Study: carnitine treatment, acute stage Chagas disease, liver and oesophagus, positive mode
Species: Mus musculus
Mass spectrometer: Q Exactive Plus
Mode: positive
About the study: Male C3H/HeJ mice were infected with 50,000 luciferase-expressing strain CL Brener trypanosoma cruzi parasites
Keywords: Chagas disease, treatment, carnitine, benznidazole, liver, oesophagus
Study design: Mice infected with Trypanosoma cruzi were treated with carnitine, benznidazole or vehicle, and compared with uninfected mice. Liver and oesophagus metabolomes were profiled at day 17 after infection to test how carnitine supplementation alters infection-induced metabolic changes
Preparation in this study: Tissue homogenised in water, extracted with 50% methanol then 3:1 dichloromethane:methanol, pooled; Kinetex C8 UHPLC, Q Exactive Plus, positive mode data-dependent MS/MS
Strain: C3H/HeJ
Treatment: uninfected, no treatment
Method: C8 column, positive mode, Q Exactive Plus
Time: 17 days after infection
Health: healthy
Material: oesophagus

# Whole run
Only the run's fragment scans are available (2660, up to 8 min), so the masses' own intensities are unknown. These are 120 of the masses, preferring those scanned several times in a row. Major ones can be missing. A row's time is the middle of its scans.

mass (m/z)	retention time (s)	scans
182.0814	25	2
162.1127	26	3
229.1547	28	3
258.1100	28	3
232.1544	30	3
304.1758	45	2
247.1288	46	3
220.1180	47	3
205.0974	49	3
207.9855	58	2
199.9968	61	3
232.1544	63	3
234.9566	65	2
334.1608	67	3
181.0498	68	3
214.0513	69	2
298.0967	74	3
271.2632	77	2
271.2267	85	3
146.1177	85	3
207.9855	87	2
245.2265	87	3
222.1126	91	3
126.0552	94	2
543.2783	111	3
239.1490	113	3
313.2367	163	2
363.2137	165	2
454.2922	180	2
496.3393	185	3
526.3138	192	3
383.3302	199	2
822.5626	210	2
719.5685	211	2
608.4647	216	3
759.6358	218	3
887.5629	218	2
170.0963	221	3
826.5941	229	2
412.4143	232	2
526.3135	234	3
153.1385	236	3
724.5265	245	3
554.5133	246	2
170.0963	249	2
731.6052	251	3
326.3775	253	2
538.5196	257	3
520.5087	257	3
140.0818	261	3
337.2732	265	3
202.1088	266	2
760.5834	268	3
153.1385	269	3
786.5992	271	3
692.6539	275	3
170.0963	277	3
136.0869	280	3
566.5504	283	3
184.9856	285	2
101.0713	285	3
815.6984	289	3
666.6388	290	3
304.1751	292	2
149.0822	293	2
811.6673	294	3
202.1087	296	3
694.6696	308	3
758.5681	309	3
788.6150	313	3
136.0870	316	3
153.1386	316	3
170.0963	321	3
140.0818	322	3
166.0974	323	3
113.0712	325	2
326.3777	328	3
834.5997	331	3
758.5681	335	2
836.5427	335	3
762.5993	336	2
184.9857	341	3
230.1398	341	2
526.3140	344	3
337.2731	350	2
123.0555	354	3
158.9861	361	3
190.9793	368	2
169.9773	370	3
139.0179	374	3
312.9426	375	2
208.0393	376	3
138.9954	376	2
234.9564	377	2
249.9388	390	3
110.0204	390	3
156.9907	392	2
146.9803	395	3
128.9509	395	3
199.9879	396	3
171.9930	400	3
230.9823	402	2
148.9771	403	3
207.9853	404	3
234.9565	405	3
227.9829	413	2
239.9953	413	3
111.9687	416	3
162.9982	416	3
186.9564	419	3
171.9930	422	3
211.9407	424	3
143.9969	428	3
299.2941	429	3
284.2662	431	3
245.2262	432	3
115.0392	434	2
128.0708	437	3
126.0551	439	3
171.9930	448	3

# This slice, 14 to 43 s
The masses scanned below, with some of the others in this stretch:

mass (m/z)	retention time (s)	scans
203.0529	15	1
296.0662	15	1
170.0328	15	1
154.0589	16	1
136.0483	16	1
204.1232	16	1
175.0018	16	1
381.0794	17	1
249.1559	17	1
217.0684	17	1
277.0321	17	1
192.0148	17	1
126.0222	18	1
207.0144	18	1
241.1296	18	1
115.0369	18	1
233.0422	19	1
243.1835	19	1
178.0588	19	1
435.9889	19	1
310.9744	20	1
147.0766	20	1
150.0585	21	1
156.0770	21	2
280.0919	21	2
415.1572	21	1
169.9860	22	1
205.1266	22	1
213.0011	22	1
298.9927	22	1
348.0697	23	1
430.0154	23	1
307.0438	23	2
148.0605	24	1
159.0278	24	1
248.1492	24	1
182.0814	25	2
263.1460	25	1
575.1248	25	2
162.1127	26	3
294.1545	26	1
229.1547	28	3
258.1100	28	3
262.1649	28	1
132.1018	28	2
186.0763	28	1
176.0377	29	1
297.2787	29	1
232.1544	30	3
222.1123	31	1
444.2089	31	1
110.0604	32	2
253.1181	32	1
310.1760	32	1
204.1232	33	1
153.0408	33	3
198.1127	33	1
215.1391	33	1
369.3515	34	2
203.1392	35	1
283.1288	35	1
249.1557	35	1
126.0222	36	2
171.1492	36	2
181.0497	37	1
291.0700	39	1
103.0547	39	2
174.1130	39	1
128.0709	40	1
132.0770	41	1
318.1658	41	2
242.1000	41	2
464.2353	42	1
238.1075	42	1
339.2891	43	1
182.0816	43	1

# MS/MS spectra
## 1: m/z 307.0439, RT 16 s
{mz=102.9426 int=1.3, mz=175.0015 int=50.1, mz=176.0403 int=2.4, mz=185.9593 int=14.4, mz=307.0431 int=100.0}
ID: [M+K]+ of C10H12N4O5; best candidate, uncertain: Inosine, O=c1nc[nH]c2c1ncn2C1OC(CO)C(O)C1O. This ion alone may not settle the call.
Peak assignments: 307.0431 C10H12KN4O5+ precursor | 175.0015 C5H4KN4O+

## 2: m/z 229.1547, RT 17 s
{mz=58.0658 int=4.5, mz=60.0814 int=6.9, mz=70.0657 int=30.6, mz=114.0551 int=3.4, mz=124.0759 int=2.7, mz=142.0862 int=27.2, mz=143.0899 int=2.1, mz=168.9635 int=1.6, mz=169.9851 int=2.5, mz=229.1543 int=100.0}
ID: [M]+ of C11H21N2O3; best candidate, uncertain: Tmap, CC(C(=O)N1CCCC1C(=O)[O-])[N+](C)(C)C.
Chance of each structure for C11H20N2O3 [M]+: 70% Tmap, CC(C(=O)N1CCCC1C(=O)[O-])[N+](C)(C)C | 30% none of these
Peak assignments: 229.1543 C11H21N2O3+ precursor | 142.0862 C7H12NO2+ loss of C4H9NO | 124.0759 C7H10NO+ | 114.0551 C5H8NO2+ | 70.0657 C4H8N+ | 60.0814 C3H10N+ | 58.0658 C3H8N+

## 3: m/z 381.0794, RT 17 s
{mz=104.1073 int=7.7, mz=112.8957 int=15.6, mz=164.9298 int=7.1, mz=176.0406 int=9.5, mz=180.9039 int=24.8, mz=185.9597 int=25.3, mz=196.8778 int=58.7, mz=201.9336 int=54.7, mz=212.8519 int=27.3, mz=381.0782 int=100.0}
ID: Likely inorganic or metal-containing ion.

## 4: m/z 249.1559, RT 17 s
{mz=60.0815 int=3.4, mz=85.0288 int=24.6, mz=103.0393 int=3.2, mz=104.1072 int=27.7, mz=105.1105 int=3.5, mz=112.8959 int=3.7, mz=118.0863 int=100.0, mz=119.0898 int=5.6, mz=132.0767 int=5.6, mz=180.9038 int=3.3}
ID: Fragments with one fitting formula: 118.0863 C5H12NO2+, 104.1072 C5H14NO+, 85.0288 C4H5O2+. Possible markers: 104.1072 (choline), 85.0288 (the acylcarnitine marker). Formula candidates: C9H21N4O4+, score 0.21.

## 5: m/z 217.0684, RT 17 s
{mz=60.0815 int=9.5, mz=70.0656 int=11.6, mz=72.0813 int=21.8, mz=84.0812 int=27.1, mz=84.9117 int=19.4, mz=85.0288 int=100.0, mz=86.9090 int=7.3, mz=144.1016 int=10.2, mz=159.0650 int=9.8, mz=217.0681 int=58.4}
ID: Fragments with one fitting formula: 70.0656 C4H8N+.

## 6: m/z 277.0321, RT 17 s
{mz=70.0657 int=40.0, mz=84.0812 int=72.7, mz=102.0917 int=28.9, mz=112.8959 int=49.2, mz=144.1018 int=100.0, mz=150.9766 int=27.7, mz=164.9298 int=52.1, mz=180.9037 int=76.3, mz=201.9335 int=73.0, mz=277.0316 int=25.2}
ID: Fragments with one fitting formula: 70.0657 C4H8N+. Possible markers: 70.0657 (proline immonium).

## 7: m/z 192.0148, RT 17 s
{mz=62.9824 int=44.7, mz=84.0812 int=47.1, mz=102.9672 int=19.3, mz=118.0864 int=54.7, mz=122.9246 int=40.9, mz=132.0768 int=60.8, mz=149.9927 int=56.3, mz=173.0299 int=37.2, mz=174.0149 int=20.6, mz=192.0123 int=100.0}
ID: Not annotated.

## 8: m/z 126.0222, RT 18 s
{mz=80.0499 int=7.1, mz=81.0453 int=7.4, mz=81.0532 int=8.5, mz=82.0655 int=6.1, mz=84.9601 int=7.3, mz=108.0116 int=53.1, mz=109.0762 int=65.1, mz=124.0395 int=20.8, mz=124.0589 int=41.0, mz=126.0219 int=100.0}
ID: The ion is C2H8NO3S+.

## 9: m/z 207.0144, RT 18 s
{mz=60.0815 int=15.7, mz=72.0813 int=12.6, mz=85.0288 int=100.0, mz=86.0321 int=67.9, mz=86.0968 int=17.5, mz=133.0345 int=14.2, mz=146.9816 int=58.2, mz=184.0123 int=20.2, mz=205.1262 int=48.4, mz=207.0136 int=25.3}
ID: No confident match or formula.

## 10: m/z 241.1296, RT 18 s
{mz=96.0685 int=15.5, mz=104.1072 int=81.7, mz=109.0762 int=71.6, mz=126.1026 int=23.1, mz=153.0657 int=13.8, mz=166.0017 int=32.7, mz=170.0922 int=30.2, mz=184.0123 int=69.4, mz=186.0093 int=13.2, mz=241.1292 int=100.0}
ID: [M+H]+ of C10H16N4O3, probably Anserine, Cn1cncc1CC(NC(=O)CCN)C(=O)O. Class: Peptidomimetics.
Chance of each structure for C10H16N4O3 [M+H]+: 83% Anserine, Cn1cncc1CC(NC(=O)CCN)C(=O)O | 3% Balenine, Cn1cnc(CC(NC(=O)CCN)C(=O)O)c1 | 14% none of these
Peak assignments: 241.1292 C10H17N4O3+ precursor | 170.0922 C7H12N3O2+ (piece *NC(Cc1cncn1C)C(=O)O) | 153.0657 C7H9N2O2+ (piece *C(Cc1cncn1C)C(=O)O) | 126.1026 C6H12N3+ | 109.0762 C6H9N2+ | 104.1072 C5H14NO+

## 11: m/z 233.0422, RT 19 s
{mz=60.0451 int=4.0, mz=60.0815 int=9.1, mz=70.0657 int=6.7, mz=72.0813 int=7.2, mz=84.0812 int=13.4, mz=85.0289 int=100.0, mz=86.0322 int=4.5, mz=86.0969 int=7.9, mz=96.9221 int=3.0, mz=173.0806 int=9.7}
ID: Fragments with one fitting formula: 85.0289 C4H5O2+, 84.0812 C5H10N+, 72.0813 C4H10N+, 70.0657 C4H8N+. Possible markers: 85.0289 (the acylcarnitine marker).

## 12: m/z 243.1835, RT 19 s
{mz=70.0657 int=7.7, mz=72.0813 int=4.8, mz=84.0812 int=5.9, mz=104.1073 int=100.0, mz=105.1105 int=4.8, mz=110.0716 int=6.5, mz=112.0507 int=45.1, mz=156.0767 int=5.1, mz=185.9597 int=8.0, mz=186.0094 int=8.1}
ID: Fragments with one fitting formula: 156.0767 C6H10N3O2+, 112.0507 C4H6N3O+, 110.0716 C5H8N3+, 104.1073 C5H14NO+, 84.0812 C5H10N+, 70.0657 C4H8N+. Possible markers: 104.1073 (choline).

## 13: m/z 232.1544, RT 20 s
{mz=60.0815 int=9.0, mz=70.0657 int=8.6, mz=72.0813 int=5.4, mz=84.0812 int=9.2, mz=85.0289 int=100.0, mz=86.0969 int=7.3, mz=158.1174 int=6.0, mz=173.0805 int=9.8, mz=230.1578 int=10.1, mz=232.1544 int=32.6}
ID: Level 3: CAR 4:0 | C11H21NO4 | [M+H]+.
Peak assignments: 232.1544 C11H22NO4+ precursor | 173.0805 C8H13O4+ loss of C3H9N | 158.1174 C8H16NO2+ loss of C3H6O2 | 86.0969 C5H12N+ | 85.0289 C4H5O2+ | 84.0812 C5H10N+ | 72.0813 C4H10N+ | 70.0657 C4H8N+ | 60.0815 C3H10N+

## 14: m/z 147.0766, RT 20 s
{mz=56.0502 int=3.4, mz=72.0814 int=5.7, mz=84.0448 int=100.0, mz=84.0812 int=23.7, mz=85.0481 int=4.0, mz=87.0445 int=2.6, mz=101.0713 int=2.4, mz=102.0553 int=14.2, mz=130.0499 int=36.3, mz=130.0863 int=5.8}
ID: C5H10N2O3, seen as [M+H]+. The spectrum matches Glutamine, NC(=O)CCC(N)C(=O)O (MSI level 2). Class: Carboxylic acids and derivatives.
Peak assignments: 130.0499 C5H8NO3+ loss of NH3 | 102.0553 C4H8NO2+ loss of CH3NO | 101.0713 C4H9N2O+ loss of CH2O2 | 84.0448 C4H6NO+ loss of CH5NO2 | 56.0502 C3H6N+ loss of C2H5NO3

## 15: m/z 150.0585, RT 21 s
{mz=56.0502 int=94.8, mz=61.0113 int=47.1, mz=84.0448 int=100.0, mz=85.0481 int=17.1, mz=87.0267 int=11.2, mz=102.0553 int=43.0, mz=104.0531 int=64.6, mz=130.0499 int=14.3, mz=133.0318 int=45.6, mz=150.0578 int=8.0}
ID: Formula C5H11NO2S, ion [M+H]+. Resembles Methionine (CSCCC(N)C(=O)O) but not peak for peak; possibly an isomer. Compound class: Carboxylic acids and derivatives.
Peak assignments: 150.0578 C5H12NO2S+ precursor | 133.0318 C5H9O2S+ loss of NH3 | 104.0531 C4H10NS+ loss of CH2O2 | 102.0553 C4H8NO2+ loss of CH4S | 87.0267 C4H7S+ loss of CH5NO2 | 84.0448 C4H6NO+ | 61.0113 C2H5S+ loss of C3H7NO2 | 56.0502 C3H6N+ loss of C2H6O2S

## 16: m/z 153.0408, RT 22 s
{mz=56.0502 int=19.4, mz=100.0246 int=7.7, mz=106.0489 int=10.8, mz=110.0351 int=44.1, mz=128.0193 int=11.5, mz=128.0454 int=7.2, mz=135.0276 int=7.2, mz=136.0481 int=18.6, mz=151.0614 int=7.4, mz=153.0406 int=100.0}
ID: C5H5N4O2+; most likely C5H4N4O2 as [M+H]+. No structure assigned.

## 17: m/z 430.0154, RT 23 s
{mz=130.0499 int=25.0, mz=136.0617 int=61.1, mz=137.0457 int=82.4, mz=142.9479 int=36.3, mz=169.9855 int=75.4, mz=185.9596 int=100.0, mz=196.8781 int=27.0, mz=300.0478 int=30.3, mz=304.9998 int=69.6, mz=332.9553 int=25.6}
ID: Fragments with one fitting formula: 130.0499 C5H8NO3+.

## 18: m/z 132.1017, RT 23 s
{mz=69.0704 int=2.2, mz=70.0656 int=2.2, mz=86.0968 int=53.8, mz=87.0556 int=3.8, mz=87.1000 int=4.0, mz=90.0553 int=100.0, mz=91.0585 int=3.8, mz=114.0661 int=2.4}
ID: C6H14NO2+; most likely C6H13NO2 as [M+H]+. No structure assigned.
Chance of each structure for C6H13NO2 [M+H]+: 5% 2-(propan-2-ylamino)propanoic acid, CC(C)NC(C)C(=O)O | 5% Leucine, CC(C)CC(N)C(=O)O | 90% none of these
Peak assignments: 90.0553 C3H8NO2+ loss of C3H6 | 86.0968 C5H12N+ loss of CH2O2

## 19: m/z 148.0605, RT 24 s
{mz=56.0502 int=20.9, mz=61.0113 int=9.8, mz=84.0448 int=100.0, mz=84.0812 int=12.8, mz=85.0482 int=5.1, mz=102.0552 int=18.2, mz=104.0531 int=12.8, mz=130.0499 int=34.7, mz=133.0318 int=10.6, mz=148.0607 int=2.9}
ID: C5H9NO4, seen as [M+H]+; assigned to glutamic acid, NC(CCC(=O)O)C(=O)O. Class: Carboxylic acids and derivatives.
Chance of each structure for C5H9NO4 [M+H]+: 98% glutamic acid, NC(CCC(=O)O)C(=O)O | 2% none of these
Peak assignments: 148.0607 C5H10NO4+ precursor | 130.0499 C5H8NO3+ loss of H2O | 102.0552 C4H8NO2+ loss of CH2O2 | 84.0448 C4H6NO+ loss of CH2O2 + H2O | 56.0502 C3H6N+ loss of C2H4O4

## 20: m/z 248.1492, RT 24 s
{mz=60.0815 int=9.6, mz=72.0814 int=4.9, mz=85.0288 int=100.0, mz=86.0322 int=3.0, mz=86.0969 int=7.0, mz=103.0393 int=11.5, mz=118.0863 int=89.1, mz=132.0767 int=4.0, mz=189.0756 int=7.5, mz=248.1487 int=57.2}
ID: Lipid: CAR 4:0;O (C11H21NO5, [M+H]+).
Peak assignments: 248.1487 C11H22NO5+ precursor | 189.0756 C8H13O5+ loss of C3H9N | 118.0863 C5H12NO2+ | 103.0393 C4H7O3+ | 86.0969 C5H12N+ | 85.0288 C4H5O2+ | 72.0814 C4H10N+ | 60.0815 C3H10N+

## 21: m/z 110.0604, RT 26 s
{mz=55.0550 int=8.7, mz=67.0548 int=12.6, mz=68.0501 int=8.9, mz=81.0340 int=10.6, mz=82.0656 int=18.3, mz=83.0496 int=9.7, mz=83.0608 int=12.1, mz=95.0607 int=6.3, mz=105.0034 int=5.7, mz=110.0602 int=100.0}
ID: The ion is C6H8NO+. This scan alone may not settle the call.
Peak assignments: 110.0602 C6H8NO+ precursor | 83.0496 C5H7O+ loss of HCN | 82.0656 C5H8N+ loss of CO | 81.0340 C5H5O+ loss of CH3N | 68.0501 C4H6N+ loss of C2H2O | 67.0548 C5H7+ loss of HNCO | 55.0550 C4H7+ loss of C2HNO

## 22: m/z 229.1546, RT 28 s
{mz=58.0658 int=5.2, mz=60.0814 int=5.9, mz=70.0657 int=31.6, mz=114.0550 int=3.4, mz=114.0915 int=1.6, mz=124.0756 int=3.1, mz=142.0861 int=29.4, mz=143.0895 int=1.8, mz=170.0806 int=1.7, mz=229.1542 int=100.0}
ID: [M]+ of C11H21N2O3, probably Tmap, CC(C(=O)N1CCCC1C(=O)[O-])[N+](C)(C)C. Class: Carboxylic acids and derivatives.
Chance of each structure for C11H20N2O3 [M]+: 70% Tmap, CC(C(=O)N1CCCC1C(=O)[O-])[N+](C)(C)C | 30% none of these
Peak assignments: 229.1542 C11H21N2O3+ precursor | 170.0806 C8H12NO3+ loss of C3H9N | 142.0861 C7H12NO2+ loss of C4H9NO | 124.0756 C7H10NO+ | 114.0915 C6H12NO+ | 114.0550 C5H8NO2+ | 70.0657 C4H8N+ pyrrolinium (proline/pyrrolidine immonium) | 60.0814 C3H10N+ protonated trimethylamine | 58.0658 C3H8N+

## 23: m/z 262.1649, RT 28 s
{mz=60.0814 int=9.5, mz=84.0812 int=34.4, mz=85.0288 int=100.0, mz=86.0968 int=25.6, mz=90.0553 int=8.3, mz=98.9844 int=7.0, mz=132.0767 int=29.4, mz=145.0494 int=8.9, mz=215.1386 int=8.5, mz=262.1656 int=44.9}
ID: [M+H]+ of CAR 5:0;O, C12H23NO5 (rule-based lipid annotation).
Peak assignments: 262.1656 C12H24NO5+ precursor | 145.0494 C6H9O4+ | 90.0553 C3H8NO2+ | 86.0968 C5H12N+ | 85.0288 C4H5O2+ | 84.0812 C5H10N+ | 60.0814 C3H10N+

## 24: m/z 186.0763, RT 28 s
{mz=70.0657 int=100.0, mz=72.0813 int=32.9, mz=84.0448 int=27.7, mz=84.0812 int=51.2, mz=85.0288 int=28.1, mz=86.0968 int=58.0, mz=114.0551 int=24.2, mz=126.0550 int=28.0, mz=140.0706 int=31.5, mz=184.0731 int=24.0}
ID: The ion is C8H12NO4+.
Peak assignments: 140.0706 C7H10NO2+ loss of CH2O2 | 126.0550 C6H8NO2+ loss of C2H4O2 | 114.0551 C5H8NO2+ loss of C3H4O2 | 86.0968 C5H12N+ loss of C3O4 | 85.0288 C4H5O2+ | 84.0812 C5H10N+ | 84.0448 C4H6NO+ | 72.0813 C4H10N+ | 70.0657 C4H8N+

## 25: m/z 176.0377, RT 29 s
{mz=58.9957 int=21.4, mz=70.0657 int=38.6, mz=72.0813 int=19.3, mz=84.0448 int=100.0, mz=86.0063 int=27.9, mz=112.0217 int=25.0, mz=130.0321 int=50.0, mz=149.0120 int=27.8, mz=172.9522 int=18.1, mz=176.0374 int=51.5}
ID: The ion is C6H10NO3S+. Class: Carboxylic acids and derivatives.
Chance of each structure: 13% 2-acetyl-1,3-thiazolidine-4-carboxylic acid, CC(=O)C1NC(C(=O)O)CS1 as [M+H]+ | 3% Lactoylcysteine, CC(O)C(=O)NC(CS)C(=O)O as [M+H-H2O]+ | 84% none of these
Peak assignments: 176.0374 C6H10NO3S+ precursor | 130.0321 C5H8NOS+ loss of CH2O2 | 112.0217 C5H6NS+ loss of CH2O2 + H2O | 86.0063 C3H4NS+ loss of C3H6O3 | 84.0448 C4H6NO+ loss of C2H4O2S | 72.0813 C4H10N+ | 70.0657 C4H8N+ | 58.9957 C2H3S+

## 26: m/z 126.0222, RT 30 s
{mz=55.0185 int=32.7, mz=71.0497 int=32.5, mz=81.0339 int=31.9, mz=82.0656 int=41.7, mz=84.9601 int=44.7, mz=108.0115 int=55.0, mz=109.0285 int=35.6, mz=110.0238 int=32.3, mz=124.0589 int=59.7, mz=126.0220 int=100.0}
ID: The ion is C2H8NO3S+. Much of the strong signal is not assigned to this ion.

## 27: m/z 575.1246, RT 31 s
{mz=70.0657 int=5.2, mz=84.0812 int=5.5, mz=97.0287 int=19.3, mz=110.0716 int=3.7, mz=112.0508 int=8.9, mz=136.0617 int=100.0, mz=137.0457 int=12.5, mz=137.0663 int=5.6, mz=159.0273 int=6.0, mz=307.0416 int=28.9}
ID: This mass peaks at the same time as that of scan 1, and the two masses fit one molecule, C10H12N4O5, as [M+K]+ there and [2M+K]+ here. The ion is then C20H24KN8O10+.
Peak assignments: 112.0508 C4H6N3O+ | 97.0287 C5H5O2+ | 84.0812 C5H10N+ | 70.0657 C4H8N+

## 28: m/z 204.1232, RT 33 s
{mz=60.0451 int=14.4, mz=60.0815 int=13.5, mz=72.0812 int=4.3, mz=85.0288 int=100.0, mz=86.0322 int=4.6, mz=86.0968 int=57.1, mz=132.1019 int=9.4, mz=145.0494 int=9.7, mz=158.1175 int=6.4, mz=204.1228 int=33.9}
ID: The ion is C9H18NO4+.
Peak assignments: 204.1228 C9H18NO4+ precursor | 158.1175 C8H16NO2+ loss of CH2O2 | 145.0494 C6H9O4+ loss of C3H9N | 132.1019 C6H14NO2+ loss of C3H4O2 | 86.0968 C5H12N+ | 85.0288 C4H5O2+ | 72.0812 C4H10N+ | 60.0815 C3H10N+ | 60.0451 C2H6NO+

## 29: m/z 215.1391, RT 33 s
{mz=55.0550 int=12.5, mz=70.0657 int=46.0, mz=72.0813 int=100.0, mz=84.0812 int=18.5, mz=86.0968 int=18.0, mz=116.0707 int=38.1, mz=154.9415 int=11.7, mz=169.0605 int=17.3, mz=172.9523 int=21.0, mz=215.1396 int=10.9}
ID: C10H19N2O3+; most likely C10H18N2O3 as [M+H]+. No structure assigned. Class: Carboxylic acids and derivatives.
Peak assignments: 215.1396 C10H19N2O3+ precursor | 116.0707 C5H10NO2+ loss of C5H9NO | 86.0968 C5H12N+ | 84.0812 C5H10N+ | 72.0813 C4H10N+ | 70.0657 C4H8N+ | 55.0550 C4H7+

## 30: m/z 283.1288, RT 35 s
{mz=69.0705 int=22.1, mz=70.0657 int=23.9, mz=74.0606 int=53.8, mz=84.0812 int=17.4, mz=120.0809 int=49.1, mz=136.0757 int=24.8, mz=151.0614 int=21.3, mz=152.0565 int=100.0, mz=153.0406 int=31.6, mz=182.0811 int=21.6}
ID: C13H19N2O5+; most likely C13H18N2O5 as [M+H]+. No structure assigned.
Peak assignments: 182.0811 C9H12NO3+ | 152.0565 C4H10NO5+ | 151.0614 C5H11O5+ | 136.0757 C8H10NO+ | 120.0809 C8H10N+ | 84.0812 C5H10N+ | 74.0606 C3H8NO+ | 70.0657 C4H8N+ | 69.0705 C5H9+

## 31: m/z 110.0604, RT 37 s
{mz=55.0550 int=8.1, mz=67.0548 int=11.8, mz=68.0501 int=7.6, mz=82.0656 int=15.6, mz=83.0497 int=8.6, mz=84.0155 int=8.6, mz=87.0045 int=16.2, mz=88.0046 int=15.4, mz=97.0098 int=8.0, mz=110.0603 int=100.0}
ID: The ion is C6H8NO+. This scan alone may not settle the call.

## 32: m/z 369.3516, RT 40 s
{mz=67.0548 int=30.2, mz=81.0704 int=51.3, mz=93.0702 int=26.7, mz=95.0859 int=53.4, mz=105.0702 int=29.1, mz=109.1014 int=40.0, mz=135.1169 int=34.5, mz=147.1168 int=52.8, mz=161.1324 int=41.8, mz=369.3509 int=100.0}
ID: Fragments with one fitting formula: 161.1324 C12H17+, 147.1168 C11H15+, 135.1169 C10H15+, 109.1014 C8H13+, 105.0702 C8H9+, 95.0859 C7H11+, 93.0702 C7H9+, 81.0704 C6H9+, 67.0548 C5H7+.

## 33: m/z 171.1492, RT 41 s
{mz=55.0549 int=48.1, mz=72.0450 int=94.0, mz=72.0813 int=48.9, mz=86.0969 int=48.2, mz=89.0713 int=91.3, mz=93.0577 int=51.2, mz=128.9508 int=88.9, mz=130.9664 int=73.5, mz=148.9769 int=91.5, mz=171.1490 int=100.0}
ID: Tentative composition C9H19N2O+.

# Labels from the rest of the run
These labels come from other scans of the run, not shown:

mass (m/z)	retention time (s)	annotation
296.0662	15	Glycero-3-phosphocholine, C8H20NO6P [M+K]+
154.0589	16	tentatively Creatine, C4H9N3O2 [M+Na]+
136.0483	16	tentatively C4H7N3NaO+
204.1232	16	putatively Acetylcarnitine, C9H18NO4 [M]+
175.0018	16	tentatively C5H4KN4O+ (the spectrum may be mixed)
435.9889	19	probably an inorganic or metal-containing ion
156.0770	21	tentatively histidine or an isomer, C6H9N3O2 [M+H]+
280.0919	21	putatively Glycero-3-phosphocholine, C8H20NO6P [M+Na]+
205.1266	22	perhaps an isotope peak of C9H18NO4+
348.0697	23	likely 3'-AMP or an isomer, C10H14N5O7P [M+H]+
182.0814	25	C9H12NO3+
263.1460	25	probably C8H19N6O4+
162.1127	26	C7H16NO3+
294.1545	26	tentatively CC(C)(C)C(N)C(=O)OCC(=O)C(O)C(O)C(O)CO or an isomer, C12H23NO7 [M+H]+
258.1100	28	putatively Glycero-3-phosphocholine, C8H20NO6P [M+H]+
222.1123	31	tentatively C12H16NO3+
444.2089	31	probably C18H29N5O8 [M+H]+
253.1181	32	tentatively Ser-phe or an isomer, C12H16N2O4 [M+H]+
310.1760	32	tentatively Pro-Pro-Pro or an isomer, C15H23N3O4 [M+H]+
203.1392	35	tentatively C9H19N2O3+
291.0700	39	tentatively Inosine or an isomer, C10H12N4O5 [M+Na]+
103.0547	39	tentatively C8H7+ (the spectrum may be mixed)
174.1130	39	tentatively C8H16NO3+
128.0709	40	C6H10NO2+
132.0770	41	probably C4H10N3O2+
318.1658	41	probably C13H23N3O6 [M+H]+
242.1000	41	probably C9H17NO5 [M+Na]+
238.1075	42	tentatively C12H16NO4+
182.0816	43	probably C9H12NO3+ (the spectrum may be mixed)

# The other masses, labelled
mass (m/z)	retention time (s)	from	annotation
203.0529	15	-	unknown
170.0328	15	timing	probably [M+K]+ of the molecule that gives 154.0589 (tentatively Creatine)
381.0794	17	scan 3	probably an inorganic or metal-containing ion
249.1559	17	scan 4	unknown
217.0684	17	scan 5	unknown
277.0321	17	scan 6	unknown
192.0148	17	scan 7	unknown
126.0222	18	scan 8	probably C2H8NO3S+
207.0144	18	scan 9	unknown
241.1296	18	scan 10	likely Anserine, C10H16N4O3 [M+H]+
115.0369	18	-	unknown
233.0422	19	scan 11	unknown
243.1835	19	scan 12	unknown
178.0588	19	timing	probably [M+Na]+ of the molecule that gives 156.0770 (tentatively histidine or an isomer)
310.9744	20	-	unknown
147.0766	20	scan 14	putatively Glutamine, C5H10N2O3 [M+H]+
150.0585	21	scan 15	tentatively Methionine or an isomer, C5H11NO2S [M+H]+
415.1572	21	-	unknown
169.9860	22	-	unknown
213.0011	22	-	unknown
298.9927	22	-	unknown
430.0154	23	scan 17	unknown
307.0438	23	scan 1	tentatively Inosine, C10H12N4O5 [M+K]+
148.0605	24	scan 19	glutamic acid, C5H9NO4 [M+H]+
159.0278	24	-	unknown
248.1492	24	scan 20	CAR 4:0;O, C11H21NO5 [M+H]+
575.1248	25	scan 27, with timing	probably [2M+K]+ of the molecule that gives 307.0438 (tentatively Inosine)
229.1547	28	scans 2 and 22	likely Tmap, C11H21N2O3 [M]+
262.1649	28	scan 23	CAR 5:0;O, C12H23NO5 [M+H]+
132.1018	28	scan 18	probably C6H13NO2 [M+H]+
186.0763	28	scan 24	C8H12NO4+
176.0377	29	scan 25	C6H10NO3S+
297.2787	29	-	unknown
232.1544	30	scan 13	CAR 4:0, C11H21NO4 [M+H]+
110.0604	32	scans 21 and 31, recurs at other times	probably C6H8NO+ (perhaps background, or a peak's tail)
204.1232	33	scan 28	C9H18NO4+
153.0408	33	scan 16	probably C5H4N4O2 [M+H]+
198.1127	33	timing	probably [M+H-NH3]+ of the molecule that gives 215.1391 (C10H18N2O3)
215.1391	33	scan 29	probably C10H18N2O3 [M+H]+
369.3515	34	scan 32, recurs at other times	unknown (perhaps background, or a peak's tail)
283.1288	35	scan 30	probably C13H18N2O5 [M+H]+
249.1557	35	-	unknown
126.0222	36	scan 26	probably C2H8NO3S+ (the spectrum may be mixed)
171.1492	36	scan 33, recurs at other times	tentatively C9H19N2O+ (perhaps background, or a peak's tail)
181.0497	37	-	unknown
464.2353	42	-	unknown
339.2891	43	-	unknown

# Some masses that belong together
- At 16 s, 2 masses probably come from one molecule, tentatively Creatine (C4H9N3O2): 154.0589 [M+Na]+ and 170.0328 [M+K]+.
- At 21 s, 2 masses probably come from one molecule, tentatively histidine or an isomer (C6H9N3O2): 156.0770 [M+H]+ and 178.0588 [M+Na]+.
- At 23 s, 2 masses probably come from one molecule, tentatively Inosine (C10H12N4O5): 307.0438 [M+K]+ and 575.1248 [2M+K]+.
- At 33 s, 2 masses probably come from one molecule, C10H18N2O3: 215.1391 [M+H]+ and 198.1127 [M+H-NH3]+.